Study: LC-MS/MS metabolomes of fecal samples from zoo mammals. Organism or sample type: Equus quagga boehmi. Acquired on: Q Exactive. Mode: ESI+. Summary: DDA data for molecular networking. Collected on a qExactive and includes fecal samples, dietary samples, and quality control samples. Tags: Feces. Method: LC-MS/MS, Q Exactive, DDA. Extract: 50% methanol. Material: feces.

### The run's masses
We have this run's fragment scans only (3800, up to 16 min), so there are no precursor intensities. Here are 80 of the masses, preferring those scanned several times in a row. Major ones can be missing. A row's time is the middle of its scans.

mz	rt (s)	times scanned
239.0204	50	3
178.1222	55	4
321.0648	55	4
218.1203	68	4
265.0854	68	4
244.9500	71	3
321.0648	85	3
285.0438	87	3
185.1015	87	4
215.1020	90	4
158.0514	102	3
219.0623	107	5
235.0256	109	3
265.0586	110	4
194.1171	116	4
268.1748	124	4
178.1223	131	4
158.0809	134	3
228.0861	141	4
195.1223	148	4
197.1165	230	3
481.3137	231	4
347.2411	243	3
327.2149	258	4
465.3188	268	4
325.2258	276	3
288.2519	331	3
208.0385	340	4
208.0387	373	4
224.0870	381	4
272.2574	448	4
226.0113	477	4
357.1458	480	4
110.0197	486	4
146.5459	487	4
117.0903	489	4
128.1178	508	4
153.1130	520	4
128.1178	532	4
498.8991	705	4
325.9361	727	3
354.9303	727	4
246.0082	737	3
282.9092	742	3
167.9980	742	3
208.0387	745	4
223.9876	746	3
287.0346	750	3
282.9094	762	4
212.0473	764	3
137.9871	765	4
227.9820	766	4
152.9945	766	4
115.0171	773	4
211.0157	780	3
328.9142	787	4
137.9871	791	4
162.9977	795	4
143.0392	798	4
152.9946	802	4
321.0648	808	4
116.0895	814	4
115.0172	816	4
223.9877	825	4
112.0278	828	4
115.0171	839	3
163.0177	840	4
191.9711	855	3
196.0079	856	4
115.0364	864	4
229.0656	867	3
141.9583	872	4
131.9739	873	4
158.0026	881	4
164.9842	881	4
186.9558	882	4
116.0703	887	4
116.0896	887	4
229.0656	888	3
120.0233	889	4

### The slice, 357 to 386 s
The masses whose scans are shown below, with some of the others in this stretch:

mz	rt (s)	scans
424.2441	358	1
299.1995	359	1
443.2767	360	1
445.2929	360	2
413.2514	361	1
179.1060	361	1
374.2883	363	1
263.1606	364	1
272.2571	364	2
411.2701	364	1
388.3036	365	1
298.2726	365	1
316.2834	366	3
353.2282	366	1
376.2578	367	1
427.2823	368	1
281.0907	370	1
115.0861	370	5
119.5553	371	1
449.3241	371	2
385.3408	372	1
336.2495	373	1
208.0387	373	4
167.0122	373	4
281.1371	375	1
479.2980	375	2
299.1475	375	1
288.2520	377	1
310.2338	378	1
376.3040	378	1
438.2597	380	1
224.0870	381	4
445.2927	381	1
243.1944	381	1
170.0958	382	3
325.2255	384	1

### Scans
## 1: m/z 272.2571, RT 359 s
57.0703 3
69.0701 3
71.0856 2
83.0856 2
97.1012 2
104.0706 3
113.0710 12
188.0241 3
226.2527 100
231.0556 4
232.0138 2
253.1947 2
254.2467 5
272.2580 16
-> Ion C16H34NO2+, likely [M+H]+ of C16H33NO2; structure open. Class: Carboxylic acids and derivatives.
Structure candidates for C16H33NO2 [M+H]+, most likely first:
2-aminohexadecanoic acid, CCCCCCCCCCCCCCC(N)C(=O)O, p=0.52
none of these, p=0.48

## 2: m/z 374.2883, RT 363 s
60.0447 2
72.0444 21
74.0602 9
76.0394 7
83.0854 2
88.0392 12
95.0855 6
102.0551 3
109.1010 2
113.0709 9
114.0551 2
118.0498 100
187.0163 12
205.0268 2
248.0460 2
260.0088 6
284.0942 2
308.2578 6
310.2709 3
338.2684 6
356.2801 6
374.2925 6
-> Ion C20H40NO5+, likely [M+H]+ of C20H39NO5; structure open.

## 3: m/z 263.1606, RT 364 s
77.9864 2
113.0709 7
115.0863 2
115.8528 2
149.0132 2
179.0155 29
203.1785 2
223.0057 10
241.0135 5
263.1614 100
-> By mass alone: 115.0863 C5H11N2O+, 113.0709 C5H9N2O+.

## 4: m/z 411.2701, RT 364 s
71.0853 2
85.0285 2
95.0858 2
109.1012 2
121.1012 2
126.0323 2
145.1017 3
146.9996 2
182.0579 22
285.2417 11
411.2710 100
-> By mass alone: 145.1017 C11H13+, 121.1012 C9H13+, 109.1012 C8H13+, 95.0858 C7H11+, 85.0285 C4H5O2+. Tentative formulas, best first: C21H40NaO6+ 0.26.

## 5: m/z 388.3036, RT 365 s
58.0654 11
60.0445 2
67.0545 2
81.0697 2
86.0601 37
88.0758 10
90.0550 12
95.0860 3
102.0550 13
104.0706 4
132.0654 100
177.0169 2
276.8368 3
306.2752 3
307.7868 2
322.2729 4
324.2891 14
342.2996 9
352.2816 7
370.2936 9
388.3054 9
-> Fragments: 324.2891 C20H38NO2+, 132.0654 C5H10NO3+, 102.0550 C4H8NO2+, 86.0601 C4H8NO+. Ion C21H42NO5+, likely [M+H]+ of C21H41NO5; structure open.

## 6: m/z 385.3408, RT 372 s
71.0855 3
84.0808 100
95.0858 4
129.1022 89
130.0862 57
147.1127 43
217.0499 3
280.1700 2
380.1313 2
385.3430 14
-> Assigned ions: 147.1127 C6H15N2O2+, 130.0862 C6H12NO2+, 129.1022 C6H13N2O+, 95.0858 C7H11+, 84.0808 C5H10N+, 71.0855 C5H11+. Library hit: Lys-C16:0; C22H44N2O3; [M+H]+; CCCCCCCCCCCCCCCC(=O)NC(CCCCN)C(=O)O. The isomer CCCCCCCCCCCCCCCC(=O)NCCCCC(N)C(=O)O fits about as well.

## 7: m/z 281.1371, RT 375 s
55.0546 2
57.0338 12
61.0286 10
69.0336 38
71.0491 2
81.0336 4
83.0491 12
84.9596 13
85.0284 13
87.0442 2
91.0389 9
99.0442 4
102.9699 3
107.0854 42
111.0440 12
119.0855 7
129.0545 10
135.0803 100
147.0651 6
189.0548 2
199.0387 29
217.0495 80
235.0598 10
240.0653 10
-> The ion is C15H21O5+.

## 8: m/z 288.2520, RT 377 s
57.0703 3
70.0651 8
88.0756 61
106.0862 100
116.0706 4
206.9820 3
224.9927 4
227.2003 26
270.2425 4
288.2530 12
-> Assigned ions: 227.2003 C14H27O2+, 106.0862 C4H12NO2+, 88.0756 C4H10NO+, 70.0651 C4H8N+. [M+H]+ of Lauryl diethanolamide (C16H33NO3); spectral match. OCCN(CCO)C(=O)CCCCCCCCCCC Branching and double-bond position are not determined by this spectrum.

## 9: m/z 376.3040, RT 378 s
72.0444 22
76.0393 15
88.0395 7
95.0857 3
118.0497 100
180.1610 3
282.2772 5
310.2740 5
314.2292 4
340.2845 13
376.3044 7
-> The ion is C20H42NO5+.

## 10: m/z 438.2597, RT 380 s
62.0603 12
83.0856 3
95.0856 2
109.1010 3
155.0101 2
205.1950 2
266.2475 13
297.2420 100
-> Assigned product ions: 297.2420 C18H33O3+, 266.2475 C17H32NO+, 62.0603 C2H8NO+. Level 3: LPE 15:1 | C20H40NO7P | [M+H]+.

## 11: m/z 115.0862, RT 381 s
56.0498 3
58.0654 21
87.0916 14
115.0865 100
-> Mass differences fit CO to 87.0916. Ion C5H11N2O+, likely [M+H]+ of C5H10N2O; structure open.
Structure candidates for C5H10N2O [M+H]+, most likely first:
1,3-Dimethyl-2-imidazolidinone, CN1CCN(C)C1=O, p=0.34
1-methylpiperazin-2-one, CN1CCNCC1=O, p=0.07
none of these, p=0.59

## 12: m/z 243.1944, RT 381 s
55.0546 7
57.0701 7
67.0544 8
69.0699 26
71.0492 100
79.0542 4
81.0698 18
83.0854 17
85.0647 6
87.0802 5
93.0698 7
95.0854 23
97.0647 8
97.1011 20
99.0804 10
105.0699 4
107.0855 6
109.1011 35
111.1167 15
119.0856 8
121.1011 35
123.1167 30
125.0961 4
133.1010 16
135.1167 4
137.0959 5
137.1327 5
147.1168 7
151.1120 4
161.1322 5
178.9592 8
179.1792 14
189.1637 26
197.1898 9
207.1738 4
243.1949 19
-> Peaks explained: 189.1637 C14H21+, 123.1167 C9H15+, 121.1011 C9H13+, 109.1011 C8H13+, 71.0492 C4H7O+, 69.0699 C5H9+. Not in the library, but it fragments like FA 18:2;O offset by -54.0470 = -C4H6. Likely C14H26O3, observed as [M+H]+. The scaffold is a hypothesis.

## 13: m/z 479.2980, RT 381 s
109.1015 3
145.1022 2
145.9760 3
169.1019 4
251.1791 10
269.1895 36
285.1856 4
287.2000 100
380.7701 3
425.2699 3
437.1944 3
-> Ion C27H43O7+, likely [M+H]+ of C27H42O7; structure open. A better scan would help confirm this.

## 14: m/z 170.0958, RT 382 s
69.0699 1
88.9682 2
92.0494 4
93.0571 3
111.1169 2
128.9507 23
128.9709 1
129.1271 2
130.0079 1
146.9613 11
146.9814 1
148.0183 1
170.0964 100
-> Mass differences fit C6H6 to 92.0494. The ion is C12H12N+.

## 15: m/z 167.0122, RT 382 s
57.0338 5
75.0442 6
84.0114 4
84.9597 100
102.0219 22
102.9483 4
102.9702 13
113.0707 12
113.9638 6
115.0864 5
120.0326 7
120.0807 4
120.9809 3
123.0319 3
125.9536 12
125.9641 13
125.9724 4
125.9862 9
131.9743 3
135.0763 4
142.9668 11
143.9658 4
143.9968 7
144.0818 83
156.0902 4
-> Probably not a sample metabolite as such: calcium adduct ion, CaC5H7N2O2+.

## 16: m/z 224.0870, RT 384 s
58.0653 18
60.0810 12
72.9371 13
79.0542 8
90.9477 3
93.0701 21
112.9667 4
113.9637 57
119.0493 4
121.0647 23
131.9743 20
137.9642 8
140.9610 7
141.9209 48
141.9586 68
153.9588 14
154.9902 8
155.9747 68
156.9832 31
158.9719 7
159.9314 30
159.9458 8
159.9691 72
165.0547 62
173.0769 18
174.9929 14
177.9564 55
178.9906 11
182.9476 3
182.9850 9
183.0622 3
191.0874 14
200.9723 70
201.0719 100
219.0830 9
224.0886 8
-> By mass alone: 121.0647 C8H9O+, 93.0701 C7H9+, 79.0542 C6H7+, 58.0653 C3H8N+.

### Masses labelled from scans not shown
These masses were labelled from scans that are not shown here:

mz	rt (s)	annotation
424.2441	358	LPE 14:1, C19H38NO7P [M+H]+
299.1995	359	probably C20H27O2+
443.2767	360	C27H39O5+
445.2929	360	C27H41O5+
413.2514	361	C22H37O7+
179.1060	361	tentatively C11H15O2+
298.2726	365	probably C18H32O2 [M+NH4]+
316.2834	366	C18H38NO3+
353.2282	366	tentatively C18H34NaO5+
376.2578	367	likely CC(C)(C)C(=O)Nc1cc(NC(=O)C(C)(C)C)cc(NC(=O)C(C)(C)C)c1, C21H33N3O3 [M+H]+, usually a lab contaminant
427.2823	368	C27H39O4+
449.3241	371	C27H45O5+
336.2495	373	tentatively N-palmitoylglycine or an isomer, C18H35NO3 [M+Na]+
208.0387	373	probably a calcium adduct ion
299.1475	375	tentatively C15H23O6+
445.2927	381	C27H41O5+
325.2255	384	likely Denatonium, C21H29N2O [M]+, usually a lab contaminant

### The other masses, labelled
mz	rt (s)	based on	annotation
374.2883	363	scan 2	probably C20H39NO5 [M+H]+
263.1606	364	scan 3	not assigned
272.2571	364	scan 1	probably C16H33NO2 [M+H]+
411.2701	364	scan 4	not assigned
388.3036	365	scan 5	probably C21H41NO5 [M+H]+
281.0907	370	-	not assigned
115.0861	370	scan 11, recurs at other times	probably C5H10N2O [M+H]+ (perhaps background, or a peak's tail)
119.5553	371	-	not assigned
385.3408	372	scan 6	putatively Lys-C16:0 or an isomer, C22H44N2O3 [M+H]+
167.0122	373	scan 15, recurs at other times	probably a calcium adduct ion (perhaps background, or a peak's tail)
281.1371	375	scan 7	C15H21O5+
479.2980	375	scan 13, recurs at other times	probably C27H42O7 [M+H]+ (perhaps background, or a peak's tail)
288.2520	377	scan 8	putatively Lauryl diethanolamide or an isomer, C16H33NO3 [M+H]+, usually a lab contaminant
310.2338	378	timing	probably [M+Na]+ of the molecule that gives 288.2520 (putatively Lauryl diethanolamide or an isomer), usually a lab contaminant
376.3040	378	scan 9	C20H42NO5+
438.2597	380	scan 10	LPE 15:1, C20H40NO7P [M+H]+
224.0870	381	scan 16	not assigned
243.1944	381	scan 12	probably C14H26O3 [M+H]+
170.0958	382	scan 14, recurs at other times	probably C12H12N+ (perhaps background, or a peak's tail)

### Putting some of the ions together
- At 377 s, 2 masses probably come from one molecule, putatively Lauryl diethanolamide or an isomer (C16H33NO3), usually a lab contaminant: 288.2520 [M+H]+ and 310.2338 [M+Na]+.